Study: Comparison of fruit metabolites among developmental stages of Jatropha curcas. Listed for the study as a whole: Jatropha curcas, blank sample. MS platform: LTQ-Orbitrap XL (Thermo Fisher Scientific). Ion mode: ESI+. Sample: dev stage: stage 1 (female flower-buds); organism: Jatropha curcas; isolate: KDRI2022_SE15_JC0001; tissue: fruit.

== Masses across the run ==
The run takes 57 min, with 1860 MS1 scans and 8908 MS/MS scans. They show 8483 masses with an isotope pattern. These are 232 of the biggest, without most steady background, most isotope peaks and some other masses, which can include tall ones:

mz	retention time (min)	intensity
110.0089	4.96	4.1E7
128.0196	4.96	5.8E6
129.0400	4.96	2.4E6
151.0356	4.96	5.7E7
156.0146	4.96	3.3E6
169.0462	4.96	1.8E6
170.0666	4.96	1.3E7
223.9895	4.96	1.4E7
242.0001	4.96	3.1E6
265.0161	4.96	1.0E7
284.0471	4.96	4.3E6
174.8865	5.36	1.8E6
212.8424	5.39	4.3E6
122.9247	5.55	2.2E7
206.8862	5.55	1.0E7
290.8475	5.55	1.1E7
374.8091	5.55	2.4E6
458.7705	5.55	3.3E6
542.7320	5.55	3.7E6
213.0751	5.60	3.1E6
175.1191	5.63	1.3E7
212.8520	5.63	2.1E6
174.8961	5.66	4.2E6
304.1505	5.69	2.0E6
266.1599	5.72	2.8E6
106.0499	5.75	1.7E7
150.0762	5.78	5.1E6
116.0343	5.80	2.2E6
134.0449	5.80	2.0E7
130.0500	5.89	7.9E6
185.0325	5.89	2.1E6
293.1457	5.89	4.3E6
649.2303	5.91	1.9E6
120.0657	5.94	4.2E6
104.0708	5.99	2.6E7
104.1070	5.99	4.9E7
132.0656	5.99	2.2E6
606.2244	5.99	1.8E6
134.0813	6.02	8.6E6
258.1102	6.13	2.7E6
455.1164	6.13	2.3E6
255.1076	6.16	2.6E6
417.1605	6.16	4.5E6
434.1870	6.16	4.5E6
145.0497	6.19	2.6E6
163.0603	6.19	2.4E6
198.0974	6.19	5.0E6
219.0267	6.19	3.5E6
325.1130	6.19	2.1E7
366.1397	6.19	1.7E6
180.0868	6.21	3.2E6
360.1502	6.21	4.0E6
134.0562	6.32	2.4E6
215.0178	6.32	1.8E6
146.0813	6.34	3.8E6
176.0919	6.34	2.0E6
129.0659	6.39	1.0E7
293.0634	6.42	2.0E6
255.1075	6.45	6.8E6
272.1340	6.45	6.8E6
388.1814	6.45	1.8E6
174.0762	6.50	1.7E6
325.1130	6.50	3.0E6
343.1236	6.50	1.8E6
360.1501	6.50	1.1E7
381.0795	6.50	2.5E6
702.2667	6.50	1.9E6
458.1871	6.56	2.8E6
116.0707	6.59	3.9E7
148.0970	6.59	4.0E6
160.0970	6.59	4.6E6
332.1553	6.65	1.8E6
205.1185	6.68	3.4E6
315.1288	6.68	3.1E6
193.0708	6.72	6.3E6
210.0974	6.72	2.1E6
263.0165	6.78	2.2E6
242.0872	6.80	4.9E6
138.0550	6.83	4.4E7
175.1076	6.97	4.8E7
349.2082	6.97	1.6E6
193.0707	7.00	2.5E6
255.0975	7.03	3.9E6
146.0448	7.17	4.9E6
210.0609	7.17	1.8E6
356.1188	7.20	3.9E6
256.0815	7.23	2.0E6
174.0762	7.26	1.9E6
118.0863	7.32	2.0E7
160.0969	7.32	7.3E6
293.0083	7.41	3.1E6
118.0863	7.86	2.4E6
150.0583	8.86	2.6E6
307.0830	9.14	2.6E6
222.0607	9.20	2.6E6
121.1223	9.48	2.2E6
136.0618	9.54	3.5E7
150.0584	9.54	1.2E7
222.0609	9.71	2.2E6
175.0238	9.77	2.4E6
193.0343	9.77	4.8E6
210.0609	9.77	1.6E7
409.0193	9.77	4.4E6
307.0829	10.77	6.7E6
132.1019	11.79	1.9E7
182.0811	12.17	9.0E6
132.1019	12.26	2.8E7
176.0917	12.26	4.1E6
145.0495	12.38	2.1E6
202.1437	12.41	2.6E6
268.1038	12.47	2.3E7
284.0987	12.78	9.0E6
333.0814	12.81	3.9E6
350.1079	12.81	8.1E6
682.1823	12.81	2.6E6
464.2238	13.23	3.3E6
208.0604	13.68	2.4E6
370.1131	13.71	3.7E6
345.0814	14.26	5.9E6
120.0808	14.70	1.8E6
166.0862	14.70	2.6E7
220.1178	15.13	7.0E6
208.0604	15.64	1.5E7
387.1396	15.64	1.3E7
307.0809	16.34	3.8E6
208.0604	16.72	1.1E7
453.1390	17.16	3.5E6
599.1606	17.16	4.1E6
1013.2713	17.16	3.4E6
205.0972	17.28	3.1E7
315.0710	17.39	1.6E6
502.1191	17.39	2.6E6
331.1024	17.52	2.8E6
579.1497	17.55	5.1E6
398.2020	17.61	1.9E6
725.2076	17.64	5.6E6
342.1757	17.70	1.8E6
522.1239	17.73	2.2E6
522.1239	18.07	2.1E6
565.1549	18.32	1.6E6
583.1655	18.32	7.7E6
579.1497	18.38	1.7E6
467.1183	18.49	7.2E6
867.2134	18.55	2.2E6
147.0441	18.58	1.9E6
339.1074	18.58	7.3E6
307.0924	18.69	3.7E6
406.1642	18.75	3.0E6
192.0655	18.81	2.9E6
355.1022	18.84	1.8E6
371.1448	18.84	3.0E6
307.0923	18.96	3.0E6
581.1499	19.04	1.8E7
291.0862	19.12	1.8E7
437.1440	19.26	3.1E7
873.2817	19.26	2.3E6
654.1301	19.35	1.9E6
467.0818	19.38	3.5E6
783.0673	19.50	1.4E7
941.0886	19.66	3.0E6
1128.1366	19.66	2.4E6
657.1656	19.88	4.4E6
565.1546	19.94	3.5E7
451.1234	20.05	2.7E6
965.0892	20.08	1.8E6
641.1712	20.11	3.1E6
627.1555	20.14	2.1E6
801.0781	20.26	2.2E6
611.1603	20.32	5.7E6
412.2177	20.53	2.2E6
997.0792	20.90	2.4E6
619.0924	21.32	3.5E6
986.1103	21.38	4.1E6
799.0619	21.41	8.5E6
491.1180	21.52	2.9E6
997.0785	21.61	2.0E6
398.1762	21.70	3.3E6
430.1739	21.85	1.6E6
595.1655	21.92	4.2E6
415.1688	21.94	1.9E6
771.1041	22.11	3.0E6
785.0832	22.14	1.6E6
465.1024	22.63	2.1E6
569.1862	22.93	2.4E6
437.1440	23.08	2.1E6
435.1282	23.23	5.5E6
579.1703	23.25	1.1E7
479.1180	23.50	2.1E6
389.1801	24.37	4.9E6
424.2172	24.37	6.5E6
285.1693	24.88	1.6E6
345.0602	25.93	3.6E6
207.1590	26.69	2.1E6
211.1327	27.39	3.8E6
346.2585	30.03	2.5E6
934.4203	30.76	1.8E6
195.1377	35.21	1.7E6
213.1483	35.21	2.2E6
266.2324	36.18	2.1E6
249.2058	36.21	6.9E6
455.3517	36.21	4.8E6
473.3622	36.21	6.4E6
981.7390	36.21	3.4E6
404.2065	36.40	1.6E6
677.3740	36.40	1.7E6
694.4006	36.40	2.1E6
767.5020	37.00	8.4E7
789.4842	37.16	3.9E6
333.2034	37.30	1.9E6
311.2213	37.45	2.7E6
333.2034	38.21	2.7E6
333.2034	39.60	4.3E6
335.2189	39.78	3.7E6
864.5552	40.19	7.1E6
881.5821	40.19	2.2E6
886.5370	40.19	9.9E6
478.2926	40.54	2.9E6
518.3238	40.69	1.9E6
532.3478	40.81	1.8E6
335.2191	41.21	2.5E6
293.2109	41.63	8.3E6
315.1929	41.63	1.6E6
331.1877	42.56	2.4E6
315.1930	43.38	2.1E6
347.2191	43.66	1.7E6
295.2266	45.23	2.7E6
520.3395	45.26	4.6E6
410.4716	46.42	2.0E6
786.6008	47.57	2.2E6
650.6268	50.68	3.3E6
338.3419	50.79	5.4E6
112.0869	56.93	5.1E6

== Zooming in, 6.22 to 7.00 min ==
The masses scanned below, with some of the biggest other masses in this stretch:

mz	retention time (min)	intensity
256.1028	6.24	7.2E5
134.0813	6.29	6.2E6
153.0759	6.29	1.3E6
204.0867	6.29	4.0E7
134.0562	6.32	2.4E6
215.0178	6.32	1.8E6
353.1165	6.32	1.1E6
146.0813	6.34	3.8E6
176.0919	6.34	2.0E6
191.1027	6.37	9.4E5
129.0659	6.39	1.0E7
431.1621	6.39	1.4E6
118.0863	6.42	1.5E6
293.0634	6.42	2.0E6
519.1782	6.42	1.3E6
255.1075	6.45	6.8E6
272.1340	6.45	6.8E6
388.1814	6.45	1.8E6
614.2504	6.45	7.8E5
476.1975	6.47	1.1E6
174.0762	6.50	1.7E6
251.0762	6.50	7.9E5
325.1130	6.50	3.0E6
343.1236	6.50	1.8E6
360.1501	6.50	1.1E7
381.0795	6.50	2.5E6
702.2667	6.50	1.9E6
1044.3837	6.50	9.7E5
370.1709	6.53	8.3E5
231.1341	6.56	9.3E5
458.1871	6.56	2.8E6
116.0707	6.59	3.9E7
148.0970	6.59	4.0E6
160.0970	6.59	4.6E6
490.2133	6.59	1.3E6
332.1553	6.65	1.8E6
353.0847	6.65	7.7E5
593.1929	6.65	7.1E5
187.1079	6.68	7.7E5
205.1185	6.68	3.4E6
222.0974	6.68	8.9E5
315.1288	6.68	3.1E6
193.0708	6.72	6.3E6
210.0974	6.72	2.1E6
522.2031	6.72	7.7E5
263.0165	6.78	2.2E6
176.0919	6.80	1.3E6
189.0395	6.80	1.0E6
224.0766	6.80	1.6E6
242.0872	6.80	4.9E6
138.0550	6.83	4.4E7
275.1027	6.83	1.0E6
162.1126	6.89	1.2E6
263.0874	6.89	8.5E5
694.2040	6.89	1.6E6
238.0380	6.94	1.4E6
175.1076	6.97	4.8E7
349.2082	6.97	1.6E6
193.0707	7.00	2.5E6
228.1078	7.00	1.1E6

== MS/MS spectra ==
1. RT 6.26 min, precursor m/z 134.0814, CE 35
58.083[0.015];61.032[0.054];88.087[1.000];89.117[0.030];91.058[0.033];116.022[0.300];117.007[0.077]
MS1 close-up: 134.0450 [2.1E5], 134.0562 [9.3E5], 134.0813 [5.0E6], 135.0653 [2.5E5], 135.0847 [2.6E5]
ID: Tentative composition C5H12NO3+.

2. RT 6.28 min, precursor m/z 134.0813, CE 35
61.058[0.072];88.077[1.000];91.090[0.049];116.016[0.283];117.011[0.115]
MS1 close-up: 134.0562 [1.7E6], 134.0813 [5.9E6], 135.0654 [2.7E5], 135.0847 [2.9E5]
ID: Tentative composition C5H12NO3+. Confidence 0.80.
Annotated peaks: m/z 88.077 C4H10NO+ (loss of CH2O2)
Possible structures for C5H11NO3 [M+H]+ (probability): O-methyl-threonine, COC(C)C(N)C(=O)O: 0.08; 2-(2-hydroxyethylamino)ethyl formate, O=COCCNCCO: 0.04; other: 0.88

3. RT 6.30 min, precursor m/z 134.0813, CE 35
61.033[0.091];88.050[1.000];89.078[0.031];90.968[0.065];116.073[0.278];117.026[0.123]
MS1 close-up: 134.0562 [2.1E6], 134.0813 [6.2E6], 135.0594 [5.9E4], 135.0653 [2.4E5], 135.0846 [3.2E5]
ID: Tentative composition C5H12NO3+. Much of the strong signal is not assigned to this ion.

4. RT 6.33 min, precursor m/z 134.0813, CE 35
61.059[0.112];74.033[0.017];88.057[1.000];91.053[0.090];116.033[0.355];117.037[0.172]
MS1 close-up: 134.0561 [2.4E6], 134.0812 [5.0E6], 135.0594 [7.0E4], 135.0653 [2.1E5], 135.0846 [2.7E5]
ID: Tentative composition C5H12NO3+. Much of the strong signal is not assigned to this ion.

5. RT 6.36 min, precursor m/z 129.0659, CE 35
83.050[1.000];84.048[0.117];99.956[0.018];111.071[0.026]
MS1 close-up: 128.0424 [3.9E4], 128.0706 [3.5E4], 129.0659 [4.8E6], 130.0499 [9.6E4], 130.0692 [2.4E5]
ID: Composition C5H9N2O2+; not identified further.

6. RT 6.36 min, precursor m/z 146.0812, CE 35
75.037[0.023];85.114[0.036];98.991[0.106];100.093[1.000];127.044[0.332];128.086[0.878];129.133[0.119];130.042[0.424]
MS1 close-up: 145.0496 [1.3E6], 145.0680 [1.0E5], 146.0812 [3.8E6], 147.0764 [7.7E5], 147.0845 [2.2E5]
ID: Tentative composition C6H12NO3+. A better scan would help confirm this. Much of the strong signal is not assigned to this ion.

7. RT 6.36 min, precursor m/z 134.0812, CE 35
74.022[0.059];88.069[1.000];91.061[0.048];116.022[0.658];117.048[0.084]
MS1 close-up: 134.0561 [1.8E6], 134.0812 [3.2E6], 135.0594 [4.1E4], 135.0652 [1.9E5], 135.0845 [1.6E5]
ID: Tentative composition C5H12NO3+. Much of the strong signal is not assigned to this ion.

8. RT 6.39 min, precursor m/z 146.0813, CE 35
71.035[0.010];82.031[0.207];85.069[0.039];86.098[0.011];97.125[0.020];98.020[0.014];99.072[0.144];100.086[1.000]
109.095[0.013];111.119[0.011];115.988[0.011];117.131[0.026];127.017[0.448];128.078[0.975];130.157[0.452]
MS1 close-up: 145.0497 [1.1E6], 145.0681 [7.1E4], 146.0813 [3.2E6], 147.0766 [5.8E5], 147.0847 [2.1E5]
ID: Tentative composition C6H12NO3+. A better scan would help confirm this. Much of the strong signal is not assigned to this ion.

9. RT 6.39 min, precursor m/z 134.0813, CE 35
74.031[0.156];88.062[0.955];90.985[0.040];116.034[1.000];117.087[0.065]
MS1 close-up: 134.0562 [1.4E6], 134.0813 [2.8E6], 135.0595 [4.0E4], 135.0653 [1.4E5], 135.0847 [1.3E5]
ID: Tentative composition C5H12NO3+. A better scan would help confirm this. Much of the strong signal is not assigned to this ion.

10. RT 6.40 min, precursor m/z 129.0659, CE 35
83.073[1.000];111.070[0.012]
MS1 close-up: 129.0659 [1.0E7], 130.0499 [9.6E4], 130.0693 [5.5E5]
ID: Composition C5H9N2O2+; not identified further.

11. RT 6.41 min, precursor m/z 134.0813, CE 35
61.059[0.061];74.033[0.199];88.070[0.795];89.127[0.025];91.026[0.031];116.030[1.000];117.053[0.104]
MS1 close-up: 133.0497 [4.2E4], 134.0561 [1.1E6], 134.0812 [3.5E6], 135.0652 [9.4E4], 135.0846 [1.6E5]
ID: Tentative composition C5H12NO3+. Much of the strong signal is not assigned to this ion.

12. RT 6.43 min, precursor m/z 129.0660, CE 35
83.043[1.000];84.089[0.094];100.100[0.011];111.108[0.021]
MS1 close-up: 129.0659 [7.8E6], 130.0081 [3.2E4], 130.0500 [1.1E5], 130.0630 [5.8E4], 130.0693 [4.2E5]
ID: Tentative composition C5H9N2O2+. A better scan would help confirm this. Much of the strong signal is not assigned to this ion.

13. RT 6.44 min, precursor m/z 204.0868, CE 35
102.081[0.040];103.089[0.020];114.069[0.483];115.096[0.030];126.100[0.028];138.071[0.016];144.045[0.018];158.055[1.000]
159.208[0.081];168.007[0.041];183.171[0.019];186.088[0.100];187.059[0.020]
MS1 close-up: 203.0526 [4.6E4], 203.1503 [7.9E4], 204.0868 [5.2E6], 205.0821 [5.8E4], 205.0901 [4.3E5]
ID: Tentative composition C8H14NO5+. This ion alone may not settle the call. Much of the strong signal is not assigned to this ion.

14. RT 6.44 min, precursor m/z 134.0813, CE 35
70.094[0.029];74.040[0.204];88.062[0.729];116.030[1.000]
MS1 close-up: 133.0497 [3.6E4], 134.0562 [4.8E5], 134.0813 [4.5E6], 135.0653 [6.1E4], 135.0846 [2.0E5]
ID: Tentative composition C5H12NO3+. A better scan would help confirm this. Much of the strong signal is not assigned to this ion.

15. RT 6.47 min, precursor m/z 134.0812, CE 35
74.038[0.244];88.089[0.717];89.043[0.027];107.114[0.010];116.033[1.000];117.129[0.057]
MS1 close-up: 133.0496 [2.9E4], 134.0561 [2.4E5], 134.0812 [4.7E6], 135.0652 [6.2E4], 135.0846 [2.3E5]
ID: Tentative composition C5H12NO3+. Much of the strong signal is not assigned to this ion.

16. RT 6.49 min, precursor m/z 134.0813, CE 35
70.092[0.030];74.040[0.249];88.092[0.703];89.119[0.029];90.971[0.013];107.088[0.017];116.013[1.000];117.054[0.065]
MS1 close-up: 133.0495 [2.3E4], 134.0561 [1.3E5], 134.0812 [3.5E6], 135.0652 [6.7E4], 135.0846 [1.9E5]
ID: Tentative composition C5H12NO3+. A better scan would help confirm this. Much of the strong signal is not assigned to this ion.

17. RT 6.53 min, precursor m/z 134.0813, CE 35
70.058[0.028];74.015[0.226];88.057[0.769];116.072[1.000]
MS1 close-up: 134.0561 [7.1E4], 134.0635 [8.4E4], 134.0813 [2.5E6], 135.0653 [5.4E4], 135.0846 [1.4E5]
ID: Tentative composition C5H12NO3+.

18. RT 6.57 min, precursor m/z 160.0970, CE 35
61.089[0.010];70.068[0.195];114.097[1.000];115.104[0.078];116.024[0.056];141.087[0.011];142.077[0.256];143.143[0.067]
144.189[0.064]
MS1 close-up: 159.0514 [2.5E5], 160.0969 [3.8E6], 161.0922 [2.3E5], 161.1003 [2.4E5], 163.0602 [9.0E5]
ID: Tentative composition C7H14NO3+. Much of the strong signal is not assigned to this ion.

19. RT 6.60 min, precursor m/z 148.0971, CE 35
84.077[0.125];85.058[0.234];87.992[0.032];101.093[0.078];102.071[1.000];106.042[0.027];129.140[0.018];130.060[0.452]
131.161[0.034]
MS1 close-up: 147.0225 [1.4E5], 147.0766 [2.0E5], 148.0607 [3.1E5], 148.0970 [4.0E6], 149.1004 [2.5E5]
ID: Tentative composition C6H14NO3+. Much of the strong signal is not assigned to this ion.

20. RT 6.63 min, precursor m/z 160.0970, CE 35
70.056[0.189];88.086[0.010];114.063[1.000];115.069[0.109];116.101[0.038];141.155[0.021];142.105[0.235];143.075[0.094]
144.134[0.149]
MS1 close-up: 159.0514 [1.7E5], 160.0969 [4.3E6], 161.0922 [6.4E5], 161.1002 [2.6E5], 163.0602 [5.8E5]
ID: Tentative composition C7H14NO3+. A better scan would help confirm this. Much of the strong signal is not assigned to this ion.

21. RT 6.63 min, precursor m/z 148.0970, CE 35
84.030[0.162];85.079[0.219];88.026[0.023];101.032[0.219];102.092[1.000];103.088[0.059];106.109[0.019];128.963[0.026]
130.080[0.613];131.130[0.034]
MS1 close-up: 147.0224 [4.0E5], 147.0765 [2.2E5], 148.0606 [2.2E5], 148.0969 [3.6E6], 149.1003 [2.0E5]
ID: Composition C6H14NO3+; not identified further. Much of the strong signal is not assigned to this ion.

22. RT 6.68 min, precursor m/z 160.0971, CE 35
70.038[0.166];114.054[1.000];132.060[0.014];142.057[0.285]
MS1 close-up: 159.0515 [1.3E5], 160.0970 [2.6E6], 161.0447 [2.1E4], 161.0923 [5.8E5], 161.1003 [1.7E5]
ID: Composition C7H14NO3+; not identified further. Confidence 0.92.
Annotated peaks: m/z 114.054 C5H8NO2+ (loss of C2H6O)

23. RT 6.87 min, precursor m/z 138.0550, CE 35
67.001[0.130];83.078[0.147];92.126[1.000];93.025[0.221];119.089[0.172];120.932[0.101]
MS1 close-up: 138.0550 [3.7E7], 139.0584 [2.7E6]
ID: Tentative composition C7H8NO2+. Much of the strong signal is not assigned to this ion.

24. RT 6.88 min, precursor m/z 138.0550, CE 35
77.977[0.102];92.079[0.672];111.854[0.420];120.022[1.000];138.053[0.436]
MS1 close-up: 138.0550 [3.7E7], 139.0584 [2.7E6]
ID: Tentative composition C7H8NO2+. A better scan would help confirm this.

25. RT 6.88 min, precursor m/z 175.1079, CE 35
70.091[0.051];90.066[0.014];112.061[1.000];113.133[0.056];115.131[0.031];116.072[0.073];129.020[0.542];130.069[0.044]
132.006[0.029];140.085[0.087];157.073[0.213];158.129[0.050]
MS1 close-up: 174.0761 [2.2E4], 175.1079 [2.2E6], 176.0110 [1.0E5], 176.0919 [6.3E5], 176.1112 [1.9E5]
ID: Tentative composition C7H15N2O3+. A better scan would help confirm this. Much of the strong signal is not assigned to this ion.

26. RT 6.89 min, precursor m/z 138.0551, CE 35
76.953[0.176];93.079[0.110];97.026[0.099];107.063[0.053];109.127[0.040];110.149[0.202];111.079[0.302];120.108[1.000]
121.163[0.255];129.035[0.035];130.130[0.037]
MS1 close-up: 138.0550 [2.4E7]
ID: Tentative composition C7H8NO2+. A better scan would help confirm this. Much of the strong signal is not assigned to this ion.

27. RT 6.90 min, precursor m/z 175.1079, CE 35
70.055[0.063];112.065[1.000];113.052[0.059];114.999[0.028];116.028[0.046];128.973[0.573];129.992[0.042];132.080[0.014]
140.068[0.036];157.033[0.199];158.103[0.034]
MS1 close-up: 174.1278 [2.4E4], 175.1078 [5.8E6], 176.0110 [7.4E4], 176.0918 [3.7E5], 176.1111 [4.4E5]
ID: Tentative composition C7H15N2O3+. A better scan would help confirm this. Much of the strong signal is not assigned to this ion.

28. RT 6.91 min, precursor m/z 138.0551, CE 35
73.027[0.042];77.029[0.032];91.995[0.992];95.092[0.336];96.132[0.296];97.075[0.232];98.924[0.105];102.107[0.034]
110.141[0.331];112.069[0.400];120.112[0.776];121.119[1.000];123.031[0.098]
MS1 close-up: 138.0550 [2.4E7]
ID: Tentative composition C7H8NO2+. A better scan would help confirm this. Much of the strong signal is not assigned to this ion.

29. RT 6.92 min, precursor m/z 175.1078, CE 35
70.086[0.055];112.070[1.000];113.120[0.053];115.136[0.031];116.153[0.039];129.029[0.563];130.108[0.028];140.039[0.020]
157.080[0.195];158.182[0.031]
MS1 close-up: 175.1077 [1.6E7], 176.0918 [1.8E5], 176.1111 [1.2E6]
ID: Tentative composition C7H15N2O3+. A better scan would help confirm this. Much of the strong signal is not assigned to this ion.

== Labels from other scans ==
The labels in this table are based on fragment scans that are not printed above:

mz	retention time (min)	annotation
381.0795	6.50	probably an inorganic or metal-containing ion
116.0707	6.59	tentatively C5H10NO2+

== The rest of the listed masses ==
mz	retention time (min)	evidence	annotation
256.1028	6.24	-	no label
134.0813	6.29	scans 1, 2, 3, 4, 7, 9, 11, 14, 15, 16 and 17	tentatively C5H12NO3+
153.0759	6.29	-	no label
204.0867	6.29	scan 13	tentatively C8H14NO5+ (the spectrum may be mixed)
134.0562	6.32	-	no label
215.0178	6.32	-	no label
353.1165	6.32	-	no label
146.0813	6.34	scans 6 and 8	tentatively C6H12NO3+ (the spectrum may be mixed)
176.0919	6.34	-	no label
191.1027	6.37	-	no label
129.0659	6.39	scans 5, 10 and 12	probably C5H9N2O2+
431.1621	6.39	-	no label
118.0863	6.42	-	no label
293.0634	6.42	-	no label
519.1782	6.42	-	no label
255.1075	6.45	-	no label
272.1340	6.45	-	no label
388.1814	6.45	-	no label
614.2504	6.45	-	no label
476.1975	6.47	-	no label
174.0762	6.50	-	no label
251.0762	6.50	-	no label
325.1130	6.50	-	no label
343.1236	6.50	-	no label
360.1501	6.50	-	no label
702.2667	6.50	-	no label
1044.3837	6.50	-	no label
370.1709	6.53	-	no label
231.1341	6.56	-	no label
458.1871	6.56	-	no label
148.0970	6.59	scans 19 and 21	tentatively C6H14NO3+ (the spectrum may be mixed)
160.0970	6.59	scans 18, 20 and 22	tentatively C7H14NO3+ (the spectrum may be mixed)
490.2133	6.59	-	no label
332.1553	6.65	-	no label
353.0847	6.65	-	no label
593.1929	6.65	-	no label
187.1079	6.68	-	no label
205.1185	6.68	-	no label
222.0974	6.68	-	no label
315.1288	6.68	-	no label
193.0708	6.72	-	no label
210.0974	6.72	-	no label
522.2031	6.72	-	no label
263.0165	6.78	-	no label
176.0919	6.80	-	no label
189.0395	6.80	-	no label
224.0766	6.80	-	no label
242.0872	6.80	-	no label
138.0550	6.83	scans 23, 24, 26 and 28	tentatively C7H8NO2+ (the spectrum may be mixed)
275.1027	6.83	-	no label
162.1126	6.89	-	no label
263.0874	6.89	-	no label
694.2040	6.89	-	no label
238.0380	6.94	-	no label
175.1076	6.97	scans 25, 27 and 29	tentatively C7H15N2O3+ (the spectrum may be mixed)
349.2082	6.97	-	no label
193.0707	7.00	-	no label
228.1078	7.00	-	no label